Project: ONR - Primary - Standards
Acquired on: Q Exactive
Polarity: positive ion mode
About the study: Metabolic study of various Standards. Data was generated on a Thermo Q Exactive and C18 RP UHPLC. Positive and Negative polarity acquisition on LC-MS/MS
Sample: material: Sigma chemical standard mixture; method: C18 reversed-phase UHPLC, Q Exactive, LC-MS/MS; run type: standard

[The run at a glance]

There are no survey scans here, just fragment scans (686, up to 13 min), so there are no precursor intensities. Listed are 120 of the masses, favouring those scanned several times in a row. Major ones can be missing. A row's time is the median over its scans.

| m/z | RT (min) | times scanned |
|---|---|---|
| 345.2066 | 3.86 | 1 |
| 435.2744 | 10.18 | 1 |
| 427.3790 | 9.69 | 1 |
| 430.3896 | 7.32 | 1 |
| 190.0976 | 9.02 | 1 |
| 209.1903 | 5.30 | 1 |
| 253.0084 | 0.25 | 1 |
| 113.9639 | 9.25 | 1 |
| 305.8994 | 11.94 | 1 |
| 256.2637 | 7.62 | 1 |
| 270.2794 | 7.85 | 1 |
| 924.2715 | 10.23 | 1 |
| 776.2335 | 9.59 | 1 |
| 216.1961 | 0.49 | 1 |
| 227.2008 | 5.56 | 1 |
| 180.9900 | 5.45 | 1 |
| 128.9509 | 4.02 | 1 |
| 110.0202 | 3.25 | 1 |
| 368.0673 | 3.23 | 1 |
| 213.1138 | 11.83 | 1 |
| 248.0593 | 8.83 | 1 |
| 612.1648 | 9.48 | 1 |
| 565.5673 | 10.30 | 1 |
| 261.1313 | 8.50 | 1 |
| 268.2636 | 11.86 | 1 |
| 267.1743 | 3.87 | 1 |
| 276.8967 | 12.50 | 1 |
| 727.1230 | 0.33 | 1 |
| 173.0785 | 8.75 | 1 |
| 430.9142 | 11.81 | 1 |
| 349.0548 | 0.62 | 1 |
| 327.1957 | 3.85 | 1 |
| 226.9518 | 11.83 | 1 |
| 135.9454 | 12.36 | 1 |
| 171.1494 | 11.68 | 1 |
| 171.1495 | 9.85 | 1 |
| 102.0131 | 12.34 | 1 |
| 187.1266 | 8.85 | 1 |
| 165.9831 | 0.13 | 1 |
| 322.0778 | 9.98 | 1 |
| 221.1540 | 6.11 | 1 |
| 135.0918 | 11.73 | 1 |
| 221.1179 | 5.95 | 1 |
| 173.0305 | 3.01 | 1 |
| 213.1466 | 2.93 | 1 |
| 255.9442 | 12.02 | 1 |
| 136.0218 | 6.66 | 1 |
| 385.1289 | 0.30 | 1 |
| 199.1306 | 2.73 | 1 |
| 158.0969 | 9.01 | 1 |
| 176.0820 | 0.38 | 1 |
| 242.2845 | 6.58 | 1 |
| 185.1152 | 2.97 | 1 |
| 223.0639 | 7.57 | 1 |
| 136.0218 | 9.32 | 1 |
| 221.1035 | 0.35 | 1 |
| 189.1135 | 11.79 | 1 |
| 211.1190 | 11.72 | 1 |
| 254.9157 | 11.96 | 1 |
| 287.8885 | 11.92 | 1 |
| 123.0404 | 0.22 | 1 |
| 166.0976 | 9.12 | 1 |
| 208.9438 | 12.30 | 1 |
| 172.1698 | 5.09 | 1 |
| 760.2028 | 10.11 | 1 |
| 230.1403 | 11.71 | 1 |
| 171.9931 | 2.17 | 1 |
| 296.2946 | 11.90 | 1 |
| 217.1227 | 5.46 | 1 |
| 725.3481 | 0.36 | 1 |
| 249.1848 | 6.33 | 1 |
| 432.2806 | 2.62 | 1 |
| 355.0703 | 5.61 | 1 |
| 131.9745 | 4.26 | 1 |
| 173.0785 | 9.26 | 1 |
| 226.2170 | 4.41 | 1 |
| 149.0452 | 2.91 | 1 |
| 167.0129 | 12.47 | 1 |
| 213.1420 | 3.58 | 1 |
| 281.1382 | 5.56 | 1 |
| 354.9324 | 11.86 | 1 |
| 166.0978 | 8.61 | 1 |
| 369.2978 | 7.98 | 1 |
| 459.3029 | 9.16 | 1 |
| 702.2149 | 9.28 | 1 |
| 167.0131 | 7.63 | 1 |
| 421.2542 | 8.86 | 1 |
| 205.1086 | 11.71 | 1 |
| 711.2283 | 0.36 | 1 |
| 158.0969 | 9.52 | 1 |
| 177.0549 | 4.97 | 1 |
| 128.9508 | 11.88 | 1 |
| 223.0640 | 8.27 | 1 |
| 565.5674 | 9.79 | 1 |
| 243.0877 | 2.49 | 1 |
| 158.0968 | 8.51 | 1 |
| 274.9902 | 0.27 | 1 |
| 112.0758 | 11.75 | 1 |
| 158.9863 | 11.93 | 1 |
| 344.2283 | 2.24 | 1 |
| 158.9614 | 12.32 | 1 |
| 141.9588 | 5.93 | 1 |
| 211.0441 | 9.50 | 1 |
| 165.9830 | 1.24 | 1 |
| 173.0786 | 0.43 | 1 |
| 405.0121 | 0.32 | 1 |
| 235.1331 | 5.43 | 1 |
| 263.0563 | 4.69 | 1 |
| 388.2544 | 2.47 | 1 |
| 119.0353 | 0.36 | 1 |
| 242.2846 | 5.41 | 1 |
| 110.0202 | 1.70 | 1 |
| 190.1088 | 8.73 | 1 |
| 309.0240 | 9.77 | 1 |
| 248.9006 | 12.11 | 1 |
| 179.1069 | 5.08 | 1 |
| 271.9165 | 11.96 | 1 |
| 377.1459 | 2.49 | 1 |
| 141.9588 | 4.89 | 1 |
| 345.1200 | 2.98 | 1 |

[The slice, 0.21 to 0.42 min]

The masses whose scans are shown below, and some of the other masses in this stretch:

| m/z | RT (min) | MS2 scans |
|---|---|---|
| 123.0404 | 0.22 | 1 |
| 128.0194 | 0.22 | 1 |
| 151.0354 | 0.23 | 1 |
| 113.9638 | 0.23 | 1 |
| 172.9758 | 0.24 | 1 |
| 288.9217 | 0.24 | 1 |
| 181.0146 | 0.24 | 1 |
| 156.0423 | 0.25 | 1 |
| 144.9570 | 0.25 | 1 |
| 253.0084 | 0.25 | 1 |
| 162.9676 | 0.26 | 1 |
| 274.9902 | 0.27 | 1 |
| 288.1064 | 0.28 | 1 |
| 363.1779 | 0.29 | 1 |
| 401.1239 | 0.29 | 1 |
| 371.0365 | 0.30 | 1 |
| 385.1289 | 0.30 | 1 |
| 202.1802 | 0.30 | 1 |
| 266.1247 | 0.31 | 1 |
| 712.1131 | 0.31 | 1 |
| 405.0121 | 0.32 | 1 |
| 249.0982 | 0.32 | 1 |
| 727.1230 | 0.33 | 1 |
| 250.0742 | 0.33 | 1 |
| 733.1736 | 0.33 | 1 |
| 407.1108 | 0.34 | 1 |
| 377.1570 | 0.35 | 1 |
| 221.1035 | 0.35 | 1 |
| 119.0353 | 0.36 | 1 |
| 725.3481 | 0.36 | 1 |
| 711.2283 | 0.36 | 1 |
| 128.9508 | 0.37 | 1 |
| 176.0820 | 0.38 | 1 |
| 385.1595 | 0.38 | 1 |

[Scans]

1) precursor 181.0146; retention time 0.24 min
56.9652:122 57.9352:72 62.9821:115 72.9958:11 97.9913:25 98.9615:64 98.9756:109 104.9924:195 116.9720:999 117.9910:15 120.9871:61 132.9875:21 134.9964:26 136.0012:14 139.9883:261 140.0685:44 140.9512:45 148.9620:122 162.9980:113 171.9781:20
Reads as inorganic or metal-containing ion.

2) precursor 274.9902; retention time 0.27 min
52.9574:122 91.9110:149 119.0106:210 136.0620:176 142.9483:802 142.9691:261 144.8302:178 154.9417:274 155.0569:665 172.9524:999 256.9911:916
Reads as inorganic or metal-containing ion.

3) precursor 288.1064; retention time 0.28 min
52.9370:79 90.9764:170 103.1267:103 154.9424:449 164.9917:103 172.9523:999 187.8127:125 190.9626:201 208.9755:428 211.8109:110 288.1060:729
Composition C11H15N5NaO3+; not identified further. This ion alone may not settle the call.

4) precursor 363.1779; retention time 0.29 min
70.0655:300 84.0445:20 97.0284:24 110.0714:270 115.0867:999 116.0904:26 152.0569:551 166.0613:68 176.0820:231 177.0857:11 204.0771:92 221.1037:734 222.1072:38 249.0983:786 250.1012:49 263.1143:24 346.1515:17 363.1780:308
[M+H]+, C16H22N6O4, N=C(O)C1CCCN1C(=O)C(Cc1cnc[nH]1)N=C(O)C1CCC(O)=N1, Thyrotropin releasing hormone [level 2]. Class: Organic acids and derivatives > Carboxylic acids and derivatives.
Peak assignments: 363.1780 precursor | 346.1515 C16H20N5O4+ loss of NH3 | 263.1143 C12H15N4O3+ | 249.0983 C11H13N4O3+ from *C(=O)C(Cc1cnc[nH]1)N=C(O)C1CCC(O)=N1 | 221.1037 C10H13N4O2+ from *C(Cc1cnc[nH]1)N=C(O)C1CCC(O)=N1 | 204.0771 C10H10N3O2+ | 176.0820 C9H10N3O+ | 166.0613 C7H8N3O2+ | 115.0867 C5H11N2O+ from *N1CCCC1C(=N)O | 110.0714 C5H8N3+ histidine immonium | 84.0445 C4H6NO+ from *C1CCC(O)=N1 | 70.0655 C4H8N+ pyrrolinium (proline/pyrrolidine immonium)

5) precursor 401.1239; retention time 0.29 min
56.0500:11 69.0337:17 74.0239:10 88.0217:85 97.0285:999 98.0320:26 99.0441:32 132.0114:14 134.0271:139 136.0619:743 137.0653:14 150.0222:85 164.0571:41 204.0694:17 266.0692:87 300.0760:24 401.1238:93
Tentatively Nc1ncnc2c1ncn2C1OC(CS(=O)CCC(N)C(=O)O)C(O)C1O (C14H20N6O6S, [M+H]+). Likely class: 5'-deoxyribonucleosides.
Peak assignments: 401.1238 precursor | 266.0692 C9H16NO6S+ | 164.0571 C6H6N5O+ | 150.0222 C4H8NO3S+ | 136.0619 C5H6N5+ | 134.0271 C4H8NO2S+ | 97.0285 C5H5O2+ | 88.0217 C3H6NS+
Structure candidates for C14H20N6O6S [M+H]+, most likely first: 64% Nc1ncnc2c1ncn2C1OC(CS(=O)CCC(N)C(=O)O)C(O)C1O | 36% other

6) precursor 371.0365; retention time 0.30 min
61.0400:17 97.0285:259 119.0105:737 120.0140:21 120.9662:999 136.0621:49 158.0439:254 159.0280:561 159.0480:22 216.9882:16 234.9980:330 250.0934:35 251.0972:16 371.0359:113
Level 2: Inosine-5'-monophosphate | C10H13N4O8P | [M+Na]+ | O=P(O)(O)OCC1OC(n2cnc3c(O)ncnc32)C(O)C1O. Compound class: Nucleosides, nucleotides, and analogues / Purine nucleotides.
Peak assignments: 371.0359 precursor | 159.0280 C5H4N4NaO+ | 119.0105 C5H4NaO2+ | 97.0285 C5H5O2+

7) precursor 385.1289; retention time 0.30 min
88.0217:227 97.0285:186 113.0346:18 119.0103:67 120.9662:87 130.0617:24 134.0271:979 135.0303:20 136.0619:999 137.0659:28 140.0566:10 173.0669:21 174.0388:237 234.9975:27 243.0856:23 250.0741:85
S-adenosylhomocysteine, C14H20N6O5S, [M+H]+, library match (level 2). SMILES Nc1ncnc2c1ncn2C1OC(CSCCC(N)C(=O)O)C(O)C1O. (5-deoxyribonucleosides).
Peak assignments: 250.0741 C9H16NO5S+ from *C1OC(CSCCC(N)C(=O)O)C(O)C1O | 136.0619 C5H6N5+ protonated adenine | 134.0271 C4H8NO2S+ from *SCCC(N)C(=O)O | 97.0285 C5H5O2+ | 88.0217 C3H6NS+

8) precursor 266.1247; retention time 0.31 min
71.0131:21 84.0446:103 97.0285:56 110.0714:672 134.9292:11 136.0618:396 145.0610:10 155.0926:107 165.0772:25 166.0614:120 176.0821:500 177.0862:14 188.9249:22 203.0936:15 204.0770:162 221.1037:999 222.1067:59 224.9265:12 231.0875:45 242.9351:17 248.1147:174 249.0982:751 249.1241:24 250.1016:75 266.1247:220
Likely formula C11H15N5O3 ([M+H]+, ion C11H16N5O3+). Likely class: Carboxylic acids and derivatives.
Peak assignments: 266.1247 precursor | 249.0982 C11H13N4O3+ loss of NH3 | 248.1147 C11H14N5O2+ loss of H2O | 231.0875 C11H11N4O2+ loss of H2O + NH3 | 221.1037 C10H13N4O2+ loss of CH3NO | 204.0770 C10H10N3O2+ loss of CH6N2O | 176.0821 C9H10N3O+ loss of C2H6N2O2 | 166.0614 C7H8N3O2+ | 155.0926 C6H11N4O+ | 136.0618 C5H6N5+ | 110.0714 C5H8N3+ | 97.0285 C5H5O2+ | 84.0446 C4H6NO+
Structure candidates, most likely first: 19% NC(=O)CCC1NC(=O)C(Cc2cnc[nH]2)NC1=O as [M+H]+ (in silico) | 4% glutaminylhistidine, NC(=O)CCC(N)C(=O)NC(Cc1cnc[nH]1)C(=O)O as [M+H-H2O]+ | 77% other

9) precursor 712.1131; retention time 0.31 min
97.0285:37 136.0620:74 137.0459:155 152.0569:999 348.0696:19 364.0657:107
Formula: undetermined. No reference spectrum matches.

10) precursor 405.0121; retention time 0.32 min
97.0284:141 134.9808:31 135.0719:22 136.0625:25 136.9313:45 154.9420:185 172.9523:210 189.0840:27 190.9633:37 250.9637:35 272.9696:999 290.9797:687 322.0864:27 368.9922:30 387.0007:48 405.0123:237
Reads as inorganic or metal-containing ion.

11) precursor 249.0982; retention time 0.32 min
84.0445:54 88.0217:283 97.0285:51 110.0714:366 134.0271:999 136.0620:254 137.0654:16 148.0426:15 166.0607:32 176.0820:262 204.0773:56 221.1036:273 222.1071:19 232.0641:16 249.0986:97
Appears at about the same time as scan 8, and the two masses fit one molecule, C11H15N5O3, as [M+H]+ there and [M+H-NH3]+ here. That would make the ion C11H13N4O3+.

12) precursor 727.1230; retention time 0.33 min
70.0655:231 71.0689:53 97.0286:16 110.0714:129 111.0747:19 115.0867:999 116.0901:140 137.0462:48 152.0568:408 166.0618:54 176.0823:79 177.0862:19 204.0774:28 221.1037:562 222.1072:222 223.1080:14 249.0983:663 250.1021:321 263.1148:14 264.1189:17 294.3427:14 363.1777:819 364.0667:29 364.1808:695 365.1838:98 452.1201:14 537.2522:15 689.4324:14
Formula: undetermined. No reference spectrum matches.

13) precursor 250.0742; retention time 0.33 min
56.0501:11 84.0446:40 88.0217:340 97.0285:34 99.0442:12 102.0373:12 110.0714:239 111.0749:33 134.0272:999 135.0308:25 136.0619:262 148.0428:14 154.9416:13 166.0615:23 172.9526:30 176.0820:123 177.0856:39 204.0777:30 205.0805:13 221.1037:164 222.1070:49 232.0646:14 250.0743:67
Tentative composition C9H16NO5S+.
Peak assignments: 250.0743 precursor | 134.0272 C4H8NO2S+ | 88.0217 C3H6NS+ | 84.0446 C4H6NO+

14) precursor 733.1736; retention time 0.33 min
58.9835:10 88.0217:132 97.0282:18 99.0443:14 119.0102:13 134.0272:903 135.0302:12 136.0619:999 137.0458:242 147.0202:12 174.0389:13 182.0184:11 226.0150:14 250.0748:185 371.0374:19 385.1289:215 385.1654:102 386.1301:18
Formula: undetermined. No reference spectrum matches.

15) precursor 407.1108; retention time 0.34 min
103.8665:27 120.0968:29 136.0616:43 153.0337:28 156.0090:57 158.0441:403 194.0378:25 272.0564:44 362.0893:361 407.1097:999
Appears at about the same time as scan 7, and together they fit one molecule, C14H20N6O5S, as [M+H]+ there and [M+Na]+ here. C14H20N6O5S, seen as [M+Na]+. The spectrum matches S-adenosylhomocysteine, n1cnc(N)c2ncn(C3OC(CSCCC(N)C(=O)O)C(O)C3O)c12 (MSI level 2). Compound class: Nucleosides, nucleotides, and analogues / 5-deoxyribonucleosides.
Peak assignments: 407.1097 precursor | 362.0893 C13H17N5NaO4S+ loss of CH3NO | 272.0564 C9H15NNaO5S+ | 136.0616 C5H6N5+ protonated adenine

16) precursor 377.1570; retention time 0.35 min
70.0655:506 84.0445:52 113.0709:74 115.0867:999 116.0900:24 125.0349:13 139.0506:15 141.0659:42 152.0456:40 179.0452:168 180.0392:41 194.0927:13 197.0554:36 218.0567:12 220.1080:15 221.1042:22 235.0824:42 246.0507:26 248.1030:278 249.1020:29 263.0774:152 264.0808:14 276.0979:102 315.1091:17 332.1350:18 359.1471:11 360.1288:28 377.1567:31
Tentative composition C16H21N6O5+. This ion alone may not settle the call.
Peak assignments: 377.1567 precursor | 276.0979 C13H14N3O4+ | 263.0774 C11H11N4O4+ | 248.1030 C12H14N3O3+ | 235.0824 C10H11N4O3+ | 179.0452 C8H7N2O3+ | 152.0456 C6H6N3O2+ | 141.0659 C6H9N2O2+ | 115.0867 C5H11N2O+ | 113.0709 C5H9N2O+ | 84.0445 C4H6NO+ | 70.0655 C4H8N+

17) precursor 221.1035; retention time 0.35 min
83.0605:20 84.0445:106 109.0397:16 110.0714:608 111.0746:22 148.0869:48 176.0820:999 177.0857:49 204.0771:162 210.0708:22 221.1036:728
Composition C10H13N4O2+; not identified further. Likely class: Carboxylic acids and derivatives.
Peak assignments: 221.1036 precursor | 204.0771 C10H10N3O2+ loss of NH3 | 176.0820 C9H10N3O+ loss of CH3NO | 148.0869 C8H10N3+ loss of C2H3NO2 | 110.0714 C5H8N3+ | 84.0445 C4H6NO+

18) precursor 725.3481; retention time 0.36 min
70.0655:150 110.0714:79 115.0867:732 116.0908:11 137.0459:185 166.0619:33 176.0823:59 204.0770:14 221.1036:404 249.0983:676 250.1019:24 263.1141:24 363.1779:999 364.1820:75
Appears at about the same time as scan 4, and together they fit one molecule, C16H22N6O4, as [M+H]+ there and [2M+H]+ here. The ion is then C32H45N12O8+.
Peak assignments: 221.1036 C10H13N4O2+ | 176.0823 C9H10N3O+ | 137.0459 C5H5N4O+ | 115.0867 C5H11N2O+ | 110.0714 C5H8N3+ | 70.0655 C4H8N+

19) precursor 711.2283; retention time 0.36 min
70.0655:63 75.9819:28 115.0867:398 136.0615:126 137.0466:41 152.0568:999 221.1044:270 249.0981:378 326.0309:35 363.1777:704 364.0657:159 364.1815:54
Formula: undetermined. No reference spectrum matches.

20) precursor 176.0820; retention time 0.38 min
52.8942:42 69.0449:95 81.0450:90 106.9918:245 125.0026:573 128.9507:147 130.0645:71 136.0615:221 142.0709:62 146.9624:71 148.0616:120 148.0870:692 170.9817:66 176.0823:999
Likely formula C9H9N3O ([M+H]+, ion C9H10N3O+).

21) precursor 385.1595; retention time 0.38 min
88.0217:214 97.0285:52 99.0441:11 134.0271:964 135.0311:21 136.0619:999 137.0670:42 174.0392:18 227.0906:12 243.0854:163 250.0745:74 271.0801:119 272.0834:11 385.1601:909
Formula: undetermined. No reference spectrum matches.

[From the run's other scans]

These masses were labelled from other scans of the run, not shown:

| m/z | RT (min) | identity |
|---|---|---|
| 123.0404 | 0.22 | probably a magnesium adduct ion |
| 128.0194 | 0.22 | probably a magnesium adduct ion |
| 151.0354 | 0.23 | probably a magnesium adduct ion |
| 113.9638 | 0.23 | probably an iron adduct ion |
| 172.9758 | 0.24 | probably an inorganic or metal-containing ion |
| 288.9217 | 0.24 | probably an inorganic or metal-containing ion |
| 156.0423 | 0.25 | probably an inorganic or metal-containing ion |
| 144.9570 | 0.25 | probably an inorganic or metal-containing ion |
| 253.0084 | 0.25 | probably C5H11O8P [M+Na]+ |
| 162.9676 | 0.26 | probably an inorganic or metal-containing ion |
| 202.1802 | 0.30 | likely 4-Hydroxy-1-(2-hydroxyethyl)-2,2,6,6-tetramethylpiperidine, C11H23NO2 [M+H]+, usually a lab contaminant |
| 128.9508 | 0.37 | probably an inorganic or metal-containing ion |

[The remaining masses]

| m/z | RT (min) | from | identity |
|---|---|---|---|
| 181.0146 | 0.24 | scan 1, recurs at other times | probably an inorganic or metal-containing ion (perhaps background, or a peak's tail) |
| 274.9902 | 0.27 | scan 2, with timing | probably [M+2Na-H]+ of the molecule that gives 253.0084 (C5H11O8P) |
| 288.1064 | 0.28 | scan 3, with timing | probably [M+Na]+ of the molecule that gives 266.1247 (C11H15N5O3) |
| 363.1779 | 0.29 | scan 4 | putatively Thyrotropin releasing hormone, C16H22N6O4 [M+H]+ |
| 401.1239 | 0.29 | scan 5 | tentatively Nc1ncnc2c1ncn2C1OC(CS(=O)CCC(N)C(=O)O)C(O)C1O, C14H20N6O6S [M+H]+ |
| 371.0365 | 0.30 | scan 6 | putatively Inosine-5'-monophosphate, C10H13N4O8P [M+Na]+ |
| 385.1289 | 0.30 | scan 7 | putatively S-adenosylhomocysteine, C14H20N6O5S [M+H]+ |
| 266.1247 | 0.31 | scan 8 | probably C11H15N5O3 [M+H]+ |
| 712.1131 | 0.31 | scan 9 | not assigned |
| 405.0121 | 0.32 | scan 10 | probably an inorganic or metal-containing ion |
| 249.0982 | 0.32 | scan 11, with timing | probably [M+H-NH3]+ of the molecule that gives 266.1247 (C11H15N5O3) |
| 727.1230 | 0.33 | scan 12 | not assigned |
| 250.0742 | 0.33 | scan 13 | tentatively C9H16NO5S+ |
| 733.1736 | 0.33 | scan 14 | not assigned |
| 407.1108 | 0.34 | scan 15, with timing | probably [M+Na]+ of the molecule that gives 385.1289 (putatively S-adenosylhomocysteine) |
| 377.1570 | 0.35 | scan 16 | tentatively C16H21N6O5+ |
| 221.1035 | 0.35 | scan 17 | C10H13N4O2+ |
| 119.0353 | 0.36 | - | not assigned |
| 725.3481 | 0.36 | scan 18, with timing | probably [2M+H]+ of the molecule that gives 363.1779 (putatively Thyrotropin releasing hormone) |
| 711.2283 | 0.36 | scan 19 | not assigned |
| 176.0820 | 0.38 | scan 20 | probably C9H9N3O [M+H]+ |
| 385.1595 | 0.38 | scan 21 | not assigned |

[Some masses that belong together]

- At 0.25 min, 2 masses probably come from one molecule, C5H11O8P: 253.0084 [M+Na]+ and 274.9902 [M+2Na-H]+.
- At 0.29 min, 2 masses probably come from one molecule, putatively Thyrotropin releasing hormone (C16H22N6O4): 363.1779 [M+H]+ and 725.3481 [2M+H]+.
- At 0.30 min, 2 masses probably come from one molecule, putatively S-adenosylhomocysteine (C14H20N6O5S): 385.1289 [M+H]+ and 407.1108 [M+Na]+.
- At 0.31 min, 3 masses probably come from one molecule, C11H15N5O3: 266.1247 [M+H]+, 288.1064 [M+Na]+ and 249.0982 [M+H-NH3]+.